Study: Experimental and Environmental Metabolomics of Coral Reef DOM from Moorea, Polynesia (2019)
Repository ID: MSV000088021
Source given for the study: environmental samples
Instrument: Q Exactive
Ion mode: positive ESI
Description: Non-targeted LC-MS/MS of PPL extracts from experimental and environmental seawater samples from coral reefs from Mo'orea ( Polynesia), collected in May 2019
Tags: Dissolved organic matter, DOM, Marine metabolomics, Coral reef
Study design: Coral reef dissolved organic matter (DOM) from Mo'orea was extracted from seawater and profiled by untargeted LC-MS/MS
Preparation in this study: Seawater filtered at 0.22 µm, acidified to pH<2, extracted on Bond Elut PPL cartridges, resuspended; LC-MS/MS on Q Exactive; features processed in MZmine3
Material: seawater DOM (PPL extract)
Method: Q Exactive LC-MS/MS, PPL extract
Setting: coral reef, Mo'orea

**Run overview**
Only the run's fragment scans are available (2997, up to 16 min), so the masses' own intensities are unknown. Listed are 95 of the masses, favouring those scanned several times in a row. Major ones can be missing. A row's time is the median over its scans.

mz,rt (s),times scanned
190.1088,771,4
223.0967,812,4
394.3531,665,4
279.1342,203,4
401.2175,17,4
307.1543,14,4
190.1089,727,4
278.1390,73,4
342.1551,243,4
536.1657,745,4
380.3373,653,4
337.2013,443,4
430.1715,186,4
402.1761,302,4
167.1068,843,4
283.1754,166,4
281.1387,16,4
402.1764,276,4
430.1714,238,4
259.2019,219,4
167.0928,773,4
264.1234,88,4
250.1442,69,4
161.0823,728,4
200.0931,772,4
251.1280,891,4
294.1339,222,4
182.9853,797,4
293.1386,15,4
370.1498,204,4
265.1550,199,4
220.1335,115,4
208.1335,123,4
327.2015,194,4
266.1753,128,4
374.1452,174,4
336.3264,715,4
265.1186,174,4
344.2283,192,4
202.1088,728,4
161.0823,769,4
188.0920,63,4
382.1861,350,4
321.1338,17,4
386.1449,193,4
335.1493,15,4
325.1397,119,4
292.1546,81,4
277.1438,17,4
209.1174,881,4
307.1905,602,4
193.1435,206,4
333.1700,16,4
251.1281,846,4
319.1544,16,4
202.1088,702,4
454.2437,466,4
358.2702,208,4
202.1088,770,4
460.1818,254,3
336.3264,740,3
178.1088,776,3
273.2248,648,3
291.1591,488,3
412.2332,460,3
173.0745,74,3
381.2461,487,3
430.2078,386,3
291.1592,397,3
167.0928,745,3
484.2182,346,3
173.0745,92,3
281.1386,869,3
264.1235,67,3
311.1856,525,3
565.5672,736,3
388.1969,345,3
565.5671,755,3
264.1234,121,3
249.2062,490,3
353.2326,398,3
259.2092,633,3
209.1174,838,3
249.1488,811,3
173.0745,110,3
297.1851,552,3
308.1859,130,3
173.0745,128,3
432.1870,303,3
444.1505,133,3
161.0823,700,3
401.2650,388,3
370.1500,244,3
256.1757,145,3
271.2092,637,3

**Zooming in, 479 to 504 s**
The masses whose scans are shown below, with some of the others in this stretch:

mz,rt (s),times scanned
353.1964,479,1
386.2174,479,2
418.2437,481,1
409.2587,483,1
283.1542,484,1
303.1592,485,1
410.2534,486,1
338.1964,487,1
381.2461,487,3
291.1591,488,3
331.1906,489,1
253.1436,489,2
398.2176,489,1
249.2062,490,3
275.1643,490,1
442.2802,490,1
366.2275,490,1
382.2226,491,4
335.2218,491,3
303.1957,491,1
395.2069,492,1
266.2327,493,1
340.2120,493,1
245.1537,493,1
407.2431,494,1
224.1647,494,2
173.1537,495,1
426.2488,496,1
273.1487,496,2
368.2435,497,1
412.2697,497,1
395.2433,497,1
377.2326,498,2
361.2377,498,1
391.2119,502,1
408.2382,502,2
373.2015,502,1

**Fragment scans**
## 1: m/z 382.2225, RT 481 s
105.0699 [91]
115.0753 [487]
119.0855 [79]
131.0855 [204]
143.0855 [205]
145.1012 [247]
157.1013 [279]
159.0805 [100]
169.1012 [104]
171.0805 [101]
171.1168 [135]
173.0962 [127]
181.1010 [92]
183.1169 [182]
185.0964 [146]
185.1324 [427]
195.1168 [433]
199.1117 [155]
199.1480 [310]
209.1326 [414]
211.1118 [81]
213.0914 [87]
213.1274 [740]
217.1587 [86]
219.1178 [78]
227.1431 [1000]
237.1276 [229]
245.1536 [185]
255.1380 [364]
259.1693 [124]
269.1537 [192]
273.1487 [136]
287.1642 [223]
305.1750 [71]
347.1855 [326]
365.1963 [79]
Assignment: Likely formula C20H28O6 ([M+NH4]+, ion C20H32NO6+).
Peak formulas, by exact mass: 365.1963 C20H29O6+ (loss of NH3); 347.1855 C20H27O5+ (loss of H2O + NH3); 305.1750 C18H25O4+ (loss of C2H7NO2); 287.1642 C18H23O3+; 273.1487 C17H21O3+; 269.1537 C18H21O2+; 259.1693 C17H23O2+ (loss of C3H9NO4); 255.1380 C17H19O2+; 245.1536 C16H21O2+ (loss of C4H11NO4); 237.1276 C17H17O+; 219.1178 C17H15+; 217.1587 C15H21O+ (loss of C5H11NO5); 209.1326 C16H17+; 199.1480 C15H19+ (loss of C5H13NO6); 199.1117 C14H15O+; 195.1168 C15H15+; 185.1324 C14H17+ (loss of C6H15NO6); 185.0964 C13H13O+; 183.1169 C14H15+; 181.1010 C14H13+; 173.0962 C12H13O+; 171.1168 C13H15+; 171.0805 C12H11O+; 169.1012 C13H13+; 159.0805 C11H11O+; 157.1013 C12H13+; 143.0855 C11H11+; 131.0855 C10H11+; 119.0855 C9H11+; 115.0753 C6H11O2+; 105.0699 C8H9+

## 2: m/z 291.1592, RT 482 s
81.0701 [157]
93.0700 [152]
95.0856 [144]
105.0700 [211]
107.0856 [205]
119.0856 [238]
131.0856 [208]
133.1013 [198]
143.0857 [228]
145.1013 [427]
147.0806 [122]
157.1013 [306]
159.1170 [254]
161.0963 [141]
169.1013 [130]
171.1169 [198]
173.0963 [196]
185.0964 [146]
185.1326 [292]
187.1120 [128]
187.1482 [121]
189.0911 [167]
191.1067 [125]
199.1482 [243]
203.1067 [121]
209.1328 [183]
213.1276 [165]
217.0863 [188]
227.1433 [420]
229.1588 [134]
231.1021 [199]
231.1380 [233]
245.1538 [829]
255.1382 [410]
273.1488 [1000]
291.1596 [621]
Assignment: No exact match. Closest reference: parthenolide, C=C1C(=O)OC2C1CCC(C)=CCCC1(C)OC21 ([M+H]+ 249.1485), shifted by +42.0106 (+C2H2O). Likely C17H22O4, observed as [M+H]+. Suggests an acetyl group added. The scaffold is a hypothesis.
Peak formulas, by exact mass: 291.1596 C17H23O4+ precursor; 273.1488 C17H21O3+ (loss of H2O); 255.1382 C17H19O2+ (loss of 2 H2O); 245.1538 C16H21O2+ (loss of CH2O2); 231.1380 C15H19O2+ (loss of C2H4O2); 231.1021 C14H15O3+ (loss of C3H8O); 229.1588 C16H21O+ (loss of CH2O3); 227.1433 C16H19O+ (loss of CH2O2 + H2O); 217.0863 C13H13O3+ (loss of C4H10O); 213.1276 C15H17O+ (loss of C2H6O3); 203.1067 C13H15O2+ (loss of C4H8O2); 191.1067 C12H15O2+ (loss of C5H8O2); 189.0911 C12H13O2+ (loss of C5H10O2); 187.1482 C14H19+ (loss of C3H4O4); 187.1120 C13H15O+ (loss of C4H8O3); 185.1326 C14H17+ (loss of C3H6O4); 185.0964 C13H13O+ (loss of C4H10O3); 173.0963 C12H13O+ (loss of C5H10O3); 171.1169 C13H15+ (loss of C4H8O4); 161.0963 C11H13O+ (loss of C6H10O3); 159.1170 C12H15+ (loss of C5H8O4); 157.1013 C12H13+ (loss of C5H10O4); 147.0806 C10H11O+ (loss of C7H12O3); 143.0857 C11H11+ (loss of C6H12O4); 131.0856 C10H11+ (loss of C7H12O4); 119.0856 C9H11+ (loss of C8H12O4); 107.0856 C8H11+ (loss of C9H12O4); 105.0700 C8H9+ (loss of C9H14O4); 95.0856 C7H11+ (loss of C10H12O4); 93.0700 C7H9+ (loss of C10H14O4); 81.0701 C6H9+

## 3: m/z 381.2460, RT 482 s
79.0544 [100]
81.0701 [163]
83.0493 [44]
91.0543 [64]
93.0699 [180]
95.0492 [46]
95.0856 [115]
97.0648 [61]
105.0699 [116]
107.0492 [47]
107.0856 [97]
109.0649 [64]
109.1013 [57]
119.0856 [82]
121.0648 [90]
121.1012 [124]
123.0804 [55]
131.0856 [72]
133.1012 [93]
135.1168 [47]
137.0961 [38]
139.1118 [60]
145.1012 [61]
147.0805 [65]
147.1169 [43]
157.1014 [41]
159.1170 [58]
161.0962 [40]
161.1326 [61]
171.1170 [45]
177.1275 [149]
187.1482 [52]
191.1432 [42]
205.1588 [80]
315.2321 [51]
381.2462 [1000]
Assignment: Formula candidates: C22H37O3S+, score 0.58. Assuming C22H37O3S+: assigned ions: 315.2321 C21H31O2+, 205.1588 C14H21O+, 191.1432 C13H19O+, 187.1482 C14H19+, 177.1275 C12H17O+, 171.1170 C13H15+, 161.1326 C12H17+, 161.0962 C11H13O+, 159.1170 C12H15+, 157.1014 C12H13+, 147.1169 C11H15+, 147.0805 C10H11O+, 139.1118 C9H15O+, 137.0961 C9H13O+, 135.1168 C10H15+, 131.0856 C10H11+, 123.0804 C8H11O+, 121.0648 C8H9O+, 119.0856 C9H11+, 109.1013 C8H13+, 109.0649 C7H9O+, 107.0856 C8H11+, 107.0492 C7H7O+, 105.0699 C8H9+, 97.0648 C6H9O+, 95.0856 C7H11+, 95.0492 C6H7O+, 93.0699 C7H9+, 91.0543 C7H7+, 83.0493 C5H7O+, 81.0701 C6H9+, 79.0544 C6H7+. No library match.

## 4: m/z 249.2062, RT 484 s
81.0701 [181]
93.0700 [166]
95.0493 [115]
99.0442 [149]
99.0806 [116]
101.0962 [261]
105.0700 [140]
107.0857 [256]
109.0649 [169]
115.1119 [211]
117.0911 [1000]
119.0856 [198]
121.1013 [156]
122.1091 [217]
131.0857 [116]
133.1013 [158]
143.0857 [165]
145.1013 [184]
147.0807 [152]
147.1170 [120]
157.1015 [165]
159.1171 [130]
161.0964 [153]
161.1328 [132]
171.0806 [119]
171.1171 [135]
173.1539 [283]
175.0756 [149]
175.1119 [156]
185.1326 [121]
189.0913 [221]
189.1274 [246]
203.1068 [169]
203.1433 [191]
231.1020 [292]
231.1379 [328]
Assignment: Likely formula C13H28O4 ([M+H]+, ion C13H29O4+).
Peak formulas, by exact mass: 173.1539 C10H21O2+ (loss of C3H8O2); 161.1328 C12H17+; 147.1170 C11H15+; 119.0856 C9H11+; 117.0911 C6H13O2+ (loss of C7H16O2); 115.1119 C7H15O+ (loss of C6H14O3); 109.0649 C7H9O+; 107.0857 C8H11+; 105.0700 C8H9+; 101.0962 C6H13O+ (loss of C7H16O3); 99.0806 C6H11O+; 99.0442 C5H7O2+; 95.0493 C6H7O+; 93.0700 C7H9+; 81.0701 C6H9+

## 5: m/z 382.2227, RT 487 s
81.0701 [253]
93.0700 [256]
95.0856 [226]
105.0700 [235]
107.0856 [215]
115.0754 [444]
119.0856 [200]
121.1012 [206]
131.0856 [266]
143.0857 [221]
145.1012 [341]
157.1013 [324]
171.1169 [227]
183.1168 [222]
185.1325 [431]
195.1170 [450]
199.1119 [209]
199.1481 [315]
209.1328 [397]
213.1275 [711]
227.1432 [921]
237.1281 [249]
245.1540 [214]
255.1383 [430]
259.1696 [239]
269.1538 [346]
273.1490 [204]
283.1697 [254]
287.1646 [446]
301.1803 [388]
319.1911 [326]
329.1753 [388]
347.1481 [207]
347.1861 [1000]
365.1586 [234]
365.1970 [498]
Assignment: Likely formula C20H28O6 ([M+NH4]+, ion C20H32NO6+).
Peak formulas, by exact mass: 365.1970 C20H29O6+ (loss of NH3); 347.1861 C20H27O5+ (loss of H2O + NH3); 329.1753 C20H25O4+ (loss of 2 H2O + NH3); 319.1911 C19H27O4+ (loss of CH5NO2); 301.1803 C19H25O3+; 287.1646 C18H23O3+; 283.1697 C19H23O2+; 273.1490 C17H21O3+; 269.1538 C18H21O2+; 259.1696 C17H23O2+ (loss of C3H9NO4); 255.1383 C17H19O2+; 245.1540 C16H21O2+ (loss of C4H11NO4); 237.1281 C17H17O+; 209.1328 C16H17+; 199.1481 C15H19+ (loss of C5H13NO6); 199.1119 C14H15O+; 195.1170 C15H15+; 185.1325 C14H17+ (loss of C6H15NO6); 183.1168 C14H15+; 171.1169 C13H15+; 157.1013 C12H13+; 143.0857 C11H11+; 131.0856 C10H11+; 119.0856 C9H11+; 115.0754 C6H11O2+; 107.0856 C8H11+; 105.0700 C8H9+; 95.0856 C7H11+; 93.0700 C7H9+; 81.0701 C6H9+

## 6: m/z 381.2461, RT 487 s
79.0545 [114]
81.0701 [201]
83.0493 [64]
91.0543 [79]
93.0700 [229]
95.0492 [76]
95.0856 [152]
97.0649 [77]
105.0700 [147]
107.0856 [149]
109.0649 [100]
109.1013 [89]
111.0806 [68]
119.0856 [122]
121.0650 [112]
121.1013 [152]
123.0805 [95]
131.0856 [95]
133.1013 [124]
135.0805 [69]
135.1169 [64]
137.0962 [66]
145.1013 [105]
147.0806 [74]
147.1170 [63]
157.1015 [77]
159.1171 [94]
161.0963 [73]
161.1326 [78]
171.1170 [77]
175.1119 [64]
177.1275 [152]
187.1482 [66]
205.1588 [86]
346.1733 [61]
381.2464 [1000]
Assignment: Formula candidates: C22H37O3S+, score 0.55. Assuming C22H37O3S+: peaks explained: 205.1588 C14H21O+, 187.1482 C14H19+, 177.1275 C12H17O+, 175.1119 C12H15O+, 171.1170 C13H15+, 161.1326 C12H17+, 161.0963 C11H13O+, 159.1171 C12H15+, 157.1015 C12H13+, 147.1170 C11H15+, 147.0806 C10H11O+, 137.0962 C9H13O+, 135.1169 C10H15+, 135.0805 C9H11O+, 131.0856 C10H11+, 123.0805 C8H11O+, 121.0650 C8H9O+, 119.0856 C9H11+, 111.0806 C7H11O+, 109.1013 C8H13+, 109.0649 C7H9O+, 107.0856 C8H11+, 105.0700 C8H9+, 97.0649 C6H9O+, 95.0856 C7H11+, 95.0492 C6H7O+, 93.0700 C7H9+, 91.0543 C7H7+, 83.0493 C5H7O+, 81.0701 C6H9+, 79.0545 C6H7+. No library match.

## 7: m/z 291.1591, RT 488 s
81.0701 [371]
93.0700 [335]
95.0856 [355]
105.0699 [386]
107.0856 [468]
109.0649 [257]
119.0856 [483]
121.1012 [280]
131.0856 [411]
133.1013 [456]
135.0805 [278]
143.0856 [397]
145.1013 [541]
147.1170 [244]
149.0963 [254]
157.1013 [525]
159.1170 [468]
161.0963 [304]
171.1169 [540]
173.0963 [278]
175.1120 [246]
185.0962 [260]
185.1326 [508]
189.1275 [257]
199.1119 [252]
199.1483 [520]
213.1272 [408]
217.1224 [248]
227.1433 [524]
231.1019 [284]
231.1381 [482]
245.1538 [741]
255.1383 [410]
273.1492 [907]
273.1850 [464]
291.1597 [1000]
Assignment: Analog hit: parthenolide | C=C1C(=O)OC2C1CCC(C)=CCCC1(C)OC21 | [M+H]+ | delta +42.0106 | +C2H2O. That gives C17H22O4 ([M+H]+). The scaffold is a hypothesis.
Peak formulas, by exact mass: 291.1597 C17H23O4+ precursor; 273.1492 C17H21O3+ (loss of H2O); 255.1383 C17H19O2+ (loss of 2 H2O); 245.1538 C16H21O2+ (loss of CH2O2); 231.1381 C15H19O2+ (loss of C2H4O2); 231.1019 C14H15O3+ (loss of C3H8O); 227.1433 C16H19O+ (loss of CH2O2 + H2O); 217.1224 C14H17O2+ (loss of C3H6O2); 213.1272 C15H17O+ (loss of C2H6O3); 199.1119 C14H15O+ (loss of C3H8O3); 189.1275 C13H17O+ (loss of C4H6O3); 185.1326 C14H17+ (loss of C3H6O4); 185.0962 C13H13O+ (loss of C4H10O3); 175.1120 C12H15O+ (loss of C5H8O3); 173.0963 C12H13O+ (loss of C5H10O3); 171.1169 C13H15+ (loss of C4H8O4); 161.0963 C11H13O+ (loss of C6H10O3); 159.1170 C12H15+ (loss of C5H8O4); 157.1013 C12H13+ (loss of C5H10O4); 149.0963 C10H13O+ (loss of C7H10O3); 147.1170 C11H15+ (loss of C6H8O4); 143.0856 C11H11+ (loss of C6H12O4); 135.0805 C9H11O+ (loss of C8H12O3); 131.0856 C10H11+ (loss of C7H12O4); 119.0856 C9H11+ (loss of C8H12O4); 109.0649 C7H9O+ (loss of C10H14O3); 107.0856 C8H11+ (loss of C9H12O4); 105.0699 C8H9+ (loss of C9H14O4); 95.0856 C7H11+ (loss of C10H12O4); 93.0700 C7H9+ (loss of C10H14O4); 81.0701 C6H9+

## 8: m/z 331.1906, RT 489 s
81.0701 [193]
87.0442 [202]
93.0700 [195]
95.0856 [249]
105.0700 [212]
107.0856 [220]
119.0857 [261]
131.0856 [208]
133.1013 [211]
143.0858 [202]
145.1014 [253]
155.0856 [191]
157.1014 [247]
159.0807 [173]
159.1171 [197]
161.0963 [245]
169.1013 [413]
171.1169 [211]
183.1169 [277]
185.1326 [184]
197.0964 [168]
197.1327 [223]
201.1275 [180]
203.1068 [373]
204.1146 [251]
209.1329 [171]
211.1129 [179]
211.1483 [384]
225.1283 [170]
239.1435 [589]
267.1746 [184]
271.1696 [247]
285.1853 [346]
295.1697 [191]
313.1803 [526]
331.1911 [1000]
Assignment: Ion formula C20H27O4+; adduct and structure open.
Peak formulas, by exact mass: 331.1911 C20H27O4+ precursor; 313.1803 C20H25O3+ (loss of H2O); 295.1697 C20H23O2+ (loss of 2 H2O); 285.1853 C19H25O2+ (loss of CH2O2); 271.1696 C18H23O2+ (loss of C2H4O2); 267.1746 C19H23O+ (loss of CH2O2 + H2O); 239.1435 C17H19O+ (loss of C3H8O3); 225.1283 C16H17O+ (loss of C4H10O3); 211.1483 C16H19+ (loss of C4H8O4); 211.1129 C15H15O+ (loss of C5H12O3); 209.1329 C16H17+ (loss of C4H10O4); 204.1146 C13H16O2+•; 203.1068 C13H15O2+ (loss of C7H12O2); 201.1275 C14H17O+ (loss of C6H10O3); 197.1327 C15H17+ (loss of C5H10O4); 197.0964 C14H13O+ (loss of C6H14O3); 185.1326 C14H17+ (loss of C6H10O4); 183.1169 C14H15+ (loss of C6H12O4); 171.1169 C13H15+ (loss of C7H12O4); 169.1013 C13H13+ (loss of C7H14O4); 161.0963 C11H13O+ (loss of C9H14O3); 159.1171 C12H15+ (loss of C8H12O4); 159.0807 C11H11O+ (loss of C9H16O3); 157.1014 C12H13+ (loss of C8H14O4); 155.0856 C12H11+ (loss of C8H16O4); 143.0858 C11H11+ (loss of C9H16O4); 131.0856 C10H11+; 119.0857 C9H11+; 107.0856 C8H11+; 105.0700 C8H9+; 95.0856 C7H11+; 93.0700 C7H9+; 87.0442 C4H7O2+; 81.0701 C6H9+

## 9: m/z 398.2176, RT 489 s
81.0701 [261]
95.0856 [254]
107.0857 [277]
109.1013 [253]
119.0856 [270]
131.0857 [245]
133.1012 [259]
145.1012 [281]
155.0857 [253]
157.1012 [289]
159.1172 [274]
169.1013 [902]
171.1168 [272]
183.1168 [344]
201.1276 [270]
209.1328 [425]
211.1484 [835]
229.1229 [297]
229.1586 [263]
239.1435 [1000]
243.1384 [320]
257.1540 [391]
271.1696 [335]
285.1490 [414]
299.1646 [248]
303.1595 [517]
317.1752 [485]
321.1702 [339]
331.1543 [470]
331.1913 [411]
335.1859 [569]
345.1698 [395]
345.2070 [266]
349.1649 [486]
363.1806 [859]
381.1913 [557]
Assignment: Likely formula C20H28O7 ([M+NH4]+, ion C20H32NO7+).
Peak formulas, by exact mass: 381.1913 C20H29O7+ (loss of NH3); 363.1806 C20H27O6+ (loss of H2O + NH3); 349.1649 C19H25O6+; 345.1698 C20H25O5+ (loss of 2 H2O + NH3); 335.1859 C19H27O5+ (loss of CH5NO2); 331.1543 C19H23O5+; 321.1702 C18H25O5+ (loss of C2H7NO2); 317.1752 C19H25O4+; 303.1595 C18H23O4+; 299.1646 C19H23O3+; 285.1490 C18H21O3+; 271.1696 C18H23O2+; 257.1540 C17H21O2+; 239.1435 C17H19O+; 229.1586 C16H21O+ (loss of C4H11NO6); 211.1484 C16H19+; 209.1328 C16H17+; 201.1276 C14H17O+ (loss of C6H15NO6); 183.1168 C14H15+; 171.1168 C13H15+; 169.1013 C13H13+; 159.1172 C12H15+; 157.1012 C12H13+; 155.0857 C12H11+; 131.0857 C10H11+; 119.0856 C9H11+; 109.1013 C8H13+; 107.0857 C8H11+; 95.0856 C7H11+; 81.0701 C6H9+

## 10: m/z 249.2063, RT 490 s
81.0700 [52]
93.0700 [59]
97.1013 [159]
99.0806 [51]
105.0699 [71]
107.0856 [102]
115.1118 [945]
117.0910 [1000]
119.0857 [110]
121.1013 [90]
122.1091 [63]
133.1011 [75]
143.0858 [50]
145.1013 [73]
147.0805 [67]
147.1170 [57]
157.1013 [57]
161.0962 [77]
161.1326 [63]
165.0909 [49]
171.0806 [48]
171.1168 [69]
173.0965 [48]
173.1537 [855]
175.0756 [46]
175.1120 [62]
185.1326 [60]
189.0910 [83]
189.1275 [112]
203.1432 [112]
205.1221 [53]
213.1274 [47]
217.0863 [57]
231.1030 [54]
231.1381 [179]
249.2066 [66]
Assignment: Likely formula C13H28O4 ([M+H]+, ion C13H29O4+).
Peak formulas, by exact mass: 249.2066 C13H29O4+ precursor; 173.1537 C10H21O2+ (loss of C3H8O2); 161.1326 C12H17+; 147.1170 C11H15+; 119.0857 C9H11+; 117.0910 C6H13O2+ (loss of C7H16O2); 115.1118 C7H15O+ (loss of C6H14O3); 107.0856 C8H11+; 105.0699 C8H9+; 99.0806 C6H11O+; 97.1013 C7H13+; 93.0700 C7H9+; 81.0700 C6H9+

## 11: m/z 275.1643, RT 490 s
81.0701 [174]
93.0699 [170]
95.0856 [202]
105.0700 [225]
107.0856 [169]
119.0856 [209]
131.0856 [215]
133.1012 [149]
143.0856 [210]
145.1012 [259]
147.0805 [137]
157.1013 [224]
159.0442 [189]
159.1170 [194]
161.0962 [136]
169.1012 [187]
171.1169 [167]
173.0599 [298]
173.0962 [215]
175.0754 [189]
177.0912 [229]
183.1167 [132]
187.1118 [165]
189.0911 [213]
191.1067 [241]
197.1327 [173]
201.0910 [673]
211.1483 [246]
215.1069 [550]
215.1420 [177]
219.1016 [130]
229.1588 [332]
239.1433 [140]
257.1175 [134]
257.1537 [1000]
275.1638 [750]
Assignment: Ion formula C17H23O3+; adduct and structure open.
Peak formulas, by exact mass: 275.1638 C17H23O3+ precursor; 257.1537 C17H21O2+ (loss of H2O); 239.1433 C17H19O+ (loss of 2 H2O); 229.1588 C16H21O+ (loss of CH2O2); 219.1016 C13H15O3+ (loss of C4H8); 215.1069 C14H15O2+ (loss of C3H8O); 211.1483 C16H19+ (loss of CH2O2 + H2O); 201.0910 C13H13O2+ (loss of C4H10O); 197.1327 C15H17+ (loss of C2H6O3); 191.1067 C12H15O2+ (loss of C5H8O); 189.0911 C12H13O2+ (loss of C5H10O); 187.1118 C13H15O+ (loss of C4H8O2); 183.1167 C14H15+ (loss of C3H8O3); 177.0912 C11H13O2+ (loss of C6H10O); 175.0754 C11H11O2+ (loss of C6H12O); 173.0962 C12H13O+ (loss of C5H10O2); 173.0599 C11H9O2+ (loss of C6H14O); 171.1169 C13H15+ (loss of C4H8O3); 169.1012 C13H13+ (loss of C4H10O3); 161.0962 C11H13O+ (loss of C6H10O2); 159.1170 C12H15+ (loss of C5H8O3); 159.0442 C10H7O2+ (loss of C7H16O); 157.1013 C12H13+ (loss of C5H10O3); 147.0805 C10H11O+ (loss of C7H12O2); 143.0856 C11H11+ (loss of C6H12O3); 131.0856 C10H11+ (loss of C7H12O3); 119.0856 C9H11+ (loss of C8H12O3); 107.0856 C8H11+ (loss of C9H12O3); 105.0700 C8H9+ (loss of C9H14O3); 95.0856 C7H11+ (loss of C10H12O3); 93.0699 C7H9+ (loss of C10H14O3); 81.0701 C6H9+ (loss of C11H14O3)

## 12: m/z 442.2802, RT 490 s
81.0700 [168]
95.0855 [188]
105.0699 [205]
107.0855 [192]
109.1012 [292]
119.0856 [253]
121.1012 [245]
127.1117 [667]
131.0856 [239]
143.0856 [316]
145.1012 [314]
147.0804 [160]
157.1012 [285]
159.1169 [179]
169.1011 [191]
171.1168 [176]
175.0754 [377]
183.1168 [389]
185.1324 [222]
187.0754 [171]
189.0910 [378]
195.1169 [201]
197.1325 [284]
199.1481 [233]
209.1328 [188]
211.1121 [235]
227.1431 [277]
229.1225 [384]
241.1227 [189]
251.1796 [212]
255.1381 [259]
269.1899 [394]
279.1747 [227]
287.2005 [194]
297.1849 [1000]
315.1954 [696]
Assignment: Likely formula C23H36O7 ([M+NH4]+, ion C23H40NO7+).
Peak formulas, by exact mass: 315.1954 C20H27O3+; 297.1849 C20H25O2+; 279.1747 C20H23O+; 241.1227 C16H17O2+; 229.1225 C15H17O2+; 227.1431 C16H19O+; 211.1121 C15H15O+; 209.1328 C16H17+; 199.1481 C15H19+; 197.1325 C15H17+; 195.1169 C15H15+; 189.0910 C12H13O2+; 187.0754 C12H11O2+; 185.1324 C14H17+; 183.1168 C14H15+; 175.0754 C11H11O2+; 171.1168 C13H15+; 169.1011 C13H13+; 159.1169 C12H15+; 157.1012 C12H13+; 147.0804 C10H11O+; 143.0856 C11H11+; 131.0856 C10H11+; 127.1117 C8H15O+; 119.0856 C9H11+; 109.1012 C8H13+; 107.0855 C8H11+; 105.0699 C8H9+; 95.0855 C7H11+; 81.0700 C6H9+

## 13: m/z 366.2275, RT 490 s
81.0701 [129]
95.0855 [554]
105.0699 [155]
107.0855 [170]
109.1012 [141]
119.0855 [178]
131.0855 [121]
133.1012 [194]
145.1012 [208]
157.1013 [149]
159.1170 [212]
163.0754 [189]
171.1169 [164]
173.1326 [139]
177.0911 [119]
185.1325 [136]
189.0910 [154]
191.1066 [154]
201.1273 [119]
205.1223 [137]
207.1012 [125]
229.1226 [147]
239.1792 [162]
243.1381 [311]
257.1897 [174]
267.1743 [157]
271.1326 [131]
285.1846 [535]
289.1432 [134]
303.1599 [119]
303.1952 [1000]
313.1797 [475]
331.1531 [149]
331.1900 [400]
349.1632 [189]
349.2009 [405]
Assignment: Likely formula C20H28O5 ([M+NH4]+, ion C20H32NO5+).
Peak formulas, by exact mass: 349.2009 C20H29O5+ (loss of NH3); 331.1900 C20H27O4+ (loss of H2O + NH3); 313.1797 C20H25O3+ (loss of 2 H2O + NH3); 303.1952 C19H27O3+ (loss of CH5NO2); 303.1599 C18H23O4+; 289.1432 C17H21O4+; 285.1846 C19H25O2+; 271.1326 C17H19O3+; 267.1743 C19H23O+; 257.1897 C18H25O+ (loss of C2H7NO4); 239.1792 C18H23+; 207.1012 C12H15O3+ (loss of C8H17NO2); 205.1223 C13H17O2+ (loss of C7H15NO3); 201.1273 C14H17O+ (loss of C6H15NO4); 191.1066 C12H15O2+ (loss of C8H17NO3); 189.0910 C12H13O2+ (loss of C8H19NO3); 185.1325 C14H17+ (loss of C6H15NO5); 177.0911 C11H13O2+ (loss of C9H19NO3); 173.1326 C13H17+ (loss of C7H15NO5); 171.1169 C13H15+ (loss of C7H17NO5); 163.0754 C10H11O2+; 159.1170 C12H15+; 157.1013 C12H13+; 131.0855 C10H11+; 119.0855 C9H11+; 109.1012 C8H13+; 107.0855 C8H11+; 105.0699 C8H9+; 95.0855 C7H11+; 81.0701 C6H9+

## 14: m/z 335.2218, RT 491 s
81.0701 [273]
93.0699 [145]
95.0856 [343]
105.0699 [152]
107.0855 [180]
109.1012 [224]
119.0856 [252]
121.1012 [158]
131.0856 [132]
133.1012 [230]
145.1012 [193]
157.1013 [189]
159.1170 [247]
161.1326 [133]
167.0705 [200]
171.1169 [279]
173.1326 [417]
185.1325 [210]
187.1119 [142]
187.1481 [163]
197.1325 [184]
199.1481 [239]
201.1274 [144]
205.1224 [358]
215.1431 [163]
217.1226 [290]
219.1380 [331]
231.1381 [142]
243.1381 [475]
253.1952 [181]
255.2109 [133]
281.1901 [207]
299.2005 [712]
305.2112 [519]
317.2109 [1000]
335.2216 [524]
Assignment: Likely formula C20H30O4 ([M+H]+, ion C20H31O4+).
Peak formulas, by exact mass: 335.2216 C20H31O4+ precursor; 317.2109 C20H29O3+ (loss of H2O); 305.2112 C19H29O3+ (loss of CH2O); 299.2005 C20H27O2+ (loss of 2 H2O); 281.1901 C20H25O+ (loss of 3 H2O); 255.2109 C19H27+ (loss of CH4O4); 253.1952 C19H25+; 231.1381 C15H19O2+ (loss of C5H12O2); 219.1380 C14H19O2+ (loss of C6H12O2); 217.1226 C14H17O2+ (loss of C6H14O2); 215.1431 C15H19O+ (loss of C5H12O3); 205.1224 C13H17O2+ (loss of C7H14O2); 201.1274 C14H17O+ (loss of C6H14O3); 199.1481 C15H19+ (loss of C5H12O4); 187.1481 C14H19+ (loss of C6H12O4); 187.1119 C13H15O+ (loss of C7H16O3); 185.1325 C14H17+ (loss of C6H14O4); 173.1326 C13H17+ (loss of C7H14O4); 171.1169 C13H15+ (loss of C7H16O4); 167.0705 C9H11O3+ (loss of C11H20O); 161.1326 C12H17+ (loss of C8H14O4); 159.1170 C12H15+ (loss of C8H16O4); 157.1013 C12H13+ (loss of C8H18O4); 131.0856 C10H11+; 119.0856 C9H11+; 109.1012 C8H13+; 107.0855 C8H11+; 105.0699 C8H9+; 95.0856 C7H11+; 93.0699 C7H9+; 81.0701 C6H9+

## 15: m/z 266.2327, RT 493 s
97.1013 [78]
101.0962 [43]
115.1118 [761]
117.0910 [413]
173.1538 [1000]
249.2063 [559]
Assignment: Appears at about the same time as scan 4, and together they fit one molecule, C13H28O4, as [M+H]+ there and [M+NH4]+ here. Likely Tri(propylene glycol) butyl ether, CCCCOCC(C)OCC(C)OCC(C)O (C13H28O4, [M+NH4]+).
Possible structures for C13H28O4 [M+NH4]+ (probability): Tri(propylene glycol) butyl ether, CCCCOCC(C)OCC(C)OCC(C)O 0.71; 3-[3-(3-butoxypropoxy)propoxy]propan-1-ol, CCCCOCCCOCCCOCCCO 0.08; something else 0.21
Peak formulas, by exact mass: 249.2063 C13H29O4+ (loss of NH3); 173.1538 C10H21O2+ (*C(C)COC(C)COCCCC); 117.0910 C6H13O2+ (*CC(C)OCC(C)O); 115.1118 C7H15O+ (*C(C)COCCCC); 101.0962 C6H13O+; 97.1013 C7H13+

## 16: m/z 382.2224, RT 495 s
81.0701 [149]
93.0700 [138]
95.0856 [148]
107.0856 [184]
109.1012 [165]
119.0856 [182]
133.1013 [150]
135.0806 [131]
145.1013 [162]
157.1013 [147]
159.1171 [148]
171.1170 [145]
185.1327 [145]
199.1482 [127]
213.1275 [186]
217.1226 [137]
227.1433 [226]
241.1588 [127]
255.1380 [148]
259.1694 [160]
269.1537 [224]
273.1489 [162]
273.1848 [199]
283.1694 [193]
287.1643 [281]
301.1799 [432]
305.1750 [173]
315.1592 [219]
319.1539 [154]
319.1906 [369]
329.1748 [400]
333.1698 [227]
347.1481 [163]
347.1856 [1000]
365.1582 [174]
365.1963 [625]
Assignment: Likely formula C20H28O6 ([M+NH4]+, ion C20H32NO6+).
Peak formulas, by exact mass: 365.1963 C20H29O6+ (loss of NH3); 347.1856 C20H27O5+ (loss of H2O + NH3); 333.1698 C19H25O5+; 329.1748 C20H25O4+ (loss of 2 H2O + NH3); 319.1906 C19H27O4+ (loss of CH5NO2); 319.1539 C18H23O5+; 315.1592 C19H23O4+; 305.1750 C18H25O4+ (loss of C2H7NO2); 301.1799 C19H25O3+; 287.1643 C18H23O3+; 283.1694 C19H23O2+; 273.1848 C18H25O2+ (loss of C2H7NO4); 273.1489 C17H21O3+; 269.1537 C18H21O2+; 259.1694 C17H23O2+ (loss of C3H9NO4); 255.1380 C17H19O2+; 241.1588 C17H21O+; 217.1226 C14H17O2+ (loss of C6H15NO4); 199.1482 C15H19+ (loss of C5H13NO6); 185.1327 C14H17+ (loss of C6H15NO6); 171.1170 C13H15+; 159.1171 C12H15+; 157.1013 C12H13+; 135.0806 C9H11O+; 119.0856 C9H11+; 109.1012 C8H13+; 107.0856 C8H11+; 95.0856 C7H11+; 93.0700 C7H9+; 81.0701 C6H9+

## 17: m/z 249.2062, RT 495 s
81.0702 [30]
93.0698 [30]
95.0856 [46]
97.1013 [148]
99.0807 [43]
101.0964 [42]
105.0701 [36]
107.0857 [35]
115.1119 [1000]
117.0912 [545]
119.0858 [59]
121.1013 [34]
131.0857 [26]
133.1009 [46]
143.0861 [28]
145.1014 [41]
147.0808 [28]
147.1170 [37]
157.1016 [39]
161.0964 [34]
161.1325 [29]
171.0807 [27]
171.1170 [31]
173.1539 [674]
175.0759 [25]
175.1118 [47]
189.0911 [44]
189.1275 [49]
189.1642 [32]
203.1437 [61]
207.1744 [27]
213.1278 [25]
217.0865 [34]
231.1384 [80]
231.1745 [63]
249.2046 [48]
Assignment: Elutes with scan 15, and together they fit one molecule, C13H28O4, as [M+NH4]+ there and [M+H]+ here. The ion is then C13H29O4+.
Peak formulas, by exact mass: 249.2046 C13H29O4+ precursor; 173.1539 C10H21O2+ (loss of C3H8O2); 119.0858 C9H11+; 117.0912 C6H13O2+ (loss of C7H16O2); 115.1119 C7H15O+ (loss of C6H14O3); 101.0964 C6H13O+ (loss of C7H16O3); 99.0807 C6H11O+; 97.1013 C7H13+; 95.0856 C7H11+

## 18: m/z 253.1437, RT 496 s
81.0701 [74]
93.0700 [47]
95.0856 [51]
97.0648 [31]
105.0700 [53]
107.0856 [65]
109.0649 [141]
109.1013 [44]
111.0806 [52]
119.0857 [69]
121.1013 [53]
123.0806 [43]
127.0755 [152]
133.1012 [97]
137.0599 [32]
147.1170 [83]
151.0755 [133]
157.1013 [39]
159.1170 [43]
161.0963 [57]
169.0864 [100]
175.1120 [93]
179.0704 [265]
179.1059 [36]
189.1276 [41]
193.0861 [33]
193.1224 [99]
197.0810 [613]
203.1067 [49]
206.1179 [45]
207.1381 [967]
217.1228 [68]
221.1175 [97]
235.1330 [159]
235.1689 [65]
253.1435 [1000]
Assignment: Likely formula C14H20O4 ([M+H]+, ion C14H21O4+).
Peak formulas, by exact mass: 253.1435 C14H21O4+ precursor; 235.1330 C14H19O3+ (loss of H2O); 221.1175 C13H17O3+ (loss of CH4O); 217.1228 C14H17O2+ (loss of 2 H2O); 207.1381 C13H19O2+ (loss of CH2O2); 203.1067 C13H15O2+; 197.0810 C10H13O4+ (loss of C4H8); 193.1224 C12H17O2+ (loss of C2H4O2); 189.1276 C13H17O+ (loss of CH2O2 + H2O); 179.0704 C10H11O3+ (loss of C4H10O); 175.1120 C12H15O+ (loss of C2H6O3); 169.0864 C9H13O3+ (loss of C5H8O); 161.0963 C11H13O+ (loss of C3H8O3); 159.1170 C12H15+ (loss of C2H6O4); 157.1013 C12H13+; 151.0755 C9H11O2+ (loss of C5H10O2); 147.1170 C11H15+ (loss of C3H6O4); 127.0755 C7H11O2+ (loss of C7H10O2); 123.0806 C8H11O+ (loss of C6H10O3); 119.0857 C9H11+ (loss of C5H10O4); 111.0806 C7H11O+ (loss of C7H10O3); 109.1013 C8H13+ (loss of C6H8O4); 109.0649 C7H9O+ (loss of C7H12O3); 107.0856 C8H11+ (loss of C6H10O4); 105.0700 C8H9+ (loss of C6H12O4); 95.0856 C7H11+ (loss of C7H10O4); 93.0700 C7H9+ (loss of C7H12O4); 81.0701 C6H9+ (loss of C8H12O4)

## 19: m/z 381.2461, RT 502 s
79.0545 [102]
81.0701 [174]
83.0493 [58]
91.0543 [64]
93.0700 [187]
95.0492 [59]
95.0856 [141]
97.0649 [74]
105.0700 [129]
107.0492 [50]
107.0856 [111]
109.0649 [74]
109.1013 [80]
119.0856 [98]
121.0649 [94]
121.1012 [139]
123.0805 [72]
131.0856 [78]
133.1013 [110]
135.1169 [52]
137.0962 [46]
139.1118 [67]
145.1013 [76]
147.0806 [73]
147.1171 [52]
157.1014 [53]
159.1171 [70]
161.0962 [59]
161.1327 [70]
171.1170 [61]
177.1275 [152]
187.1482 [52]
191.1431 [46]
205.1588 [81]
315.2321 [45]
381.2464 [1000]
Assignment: Formula candidates: C22H37O3S+, score 0.55. Assuming C22H37O3S+: assigned product ions: 315.2321 C21H31O2+, 205.1588 C14H21O+, 191.1431 C13H19O+, 187.1482 C14H19+, 177.1275 C12H17O+, 171.1170 C13H15+, 161.1327 C12H17+, 161.0962 C11H13O+, 159.1171 C12H15+, 157.1014 C12H13+, 147.1171 C11H15+, 147.0806 C10H11O+, 139.1118 C9H15O+, 137.0962 C9H13O+, 135.1169 C10H15+, 131.0856 C10H11+, 123.0805 C8H11O+, 121.0649 C8H9O+, 119.0856 C9H11+, 109.1013 C8H13+, 109.0649 C7H9O+, 107.0856 C8H11+, 107.0492 C7H7O+, 105.0700 C8H9+, 97.0649 C6H9O+, 95.0856 C7H11+, 95.0492 C6H7O+, 93.0700 C7H9+, 91.0543 C7H7+, 83.0493 C5H7O+, 81.0701 C6H9+, 79.0545 C6H7+. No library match.

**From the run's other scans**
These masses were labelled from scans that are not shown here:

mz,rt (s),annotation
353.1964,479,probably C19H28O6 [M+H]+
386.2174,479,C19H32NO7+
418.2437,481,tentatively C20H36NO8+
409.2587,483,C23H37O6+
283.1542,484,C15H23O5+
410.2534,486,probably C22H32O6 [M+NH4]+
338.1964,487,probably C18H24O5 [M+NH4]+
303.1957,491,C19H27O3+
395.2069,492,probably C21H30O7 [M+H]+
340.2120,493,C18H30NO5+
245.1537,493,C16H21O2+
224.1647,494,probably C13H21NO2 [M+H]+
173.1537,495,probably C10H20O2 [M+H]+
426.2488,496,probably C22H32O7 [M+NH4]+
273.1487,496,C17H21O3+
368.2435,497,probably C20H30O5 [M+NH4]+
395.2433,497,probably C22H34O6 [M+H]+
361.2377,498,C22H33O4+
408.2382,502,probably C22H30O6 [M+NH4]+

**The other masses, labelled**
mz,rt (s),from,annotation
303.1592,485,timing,probably [M+H-H2O]+ of the molecule that gives 338.1964 (C18H24O5)
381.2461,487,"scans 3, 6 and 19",unassigned
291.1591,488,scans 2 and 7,probably C17H22O4 [M+H]+
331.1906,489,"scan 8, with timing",probably [M+H-H2O]+ of the molecule that gives 366.2275 (C20H28O5)
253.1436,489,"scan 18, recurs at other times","probably C14H20O4 [M+H]+ (perhaps background, or a peak's tail)"
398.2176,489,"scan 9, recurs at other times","probably C20H28O7 [M+NH4]+ (perhaps background, or a peak's tail)"
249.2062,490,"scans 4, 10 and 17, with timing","probably [M+H]+ of the molecule that gives 266.2327 (likely Tri(propylene glycol) butyl ether), usually a lab contaminant"
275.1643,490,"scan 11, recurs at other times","C17H23O3+ (perhaps background, or a peak's tail)"
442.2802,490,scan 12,probably C23H36O7 [M+NH4]+
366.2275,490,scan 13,probably C20H28O5 [M+NH4]+
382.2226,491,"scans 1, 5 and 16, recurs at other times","probably C20H28O6 [M+NH4]+ (perhaps background, or a peak's tail)"
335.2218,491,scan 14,probably C20H30O4 [M+H]+
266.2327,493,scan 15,"likely Tri(propylene glycol) butyl ether, C13H28O4 [M+NH4]+, usually a lab contaminant"
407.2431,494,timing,probably [M+H-H2O]+ of the molecule that gives 442.2802 (C23H36O7)
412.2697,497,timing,probably [M+NH4]+ of the molecule that gives 395.2433 (C22H34O6)
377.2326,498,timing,probably [M+H-H2O]+ of the molecule that gives 395.2433 (C22H34O6)
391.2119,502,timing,probably [M+H]+ of the molecule that gives 408.2382 (C22H30O6)
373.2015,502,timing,probably [M+H-H2O]+ of the molecule that gives 408.2382 (C22H30O6)

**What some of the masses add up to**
- At 487 s, 2 masses probably come from one molecule, C18H24O5: 338.1964 [M+NH4]+ and 303.1592 [M+H-H2O]+.
- At 490 s, 2 masses probably come from one molecule, C23H36O7: 442.2802 [M+NH4]+ and 407.2431 [M+H-H2O]+.
- At 490 s, 2 masses probably come from one molecule, C20H28O5: 366.2275 [M+NH4]+ and 331.1906 [M+H-H2O]+.
- At 493 s, 2 masses probably come from one molecule, likely Tri(propylene glycol) butyl ether (C13H28O4), usually a lab contaminant: 266.2327 [M+NH4]+ and 249.2062 [M+H]+.
- At 497 s, 3 masses probably come from one molecule, C22H34O6: 395.2433 [M+H]+, 412.2697 [M+NH4]+ and 377.2326 [M+H-H2O]+.
- At 502 s, 3 masses probably come from one molecule, C22H30O6: 408.2382 [M+NH4]+, 391.2119 [M+H]+ and 373.2015 [M+H-H2O]+.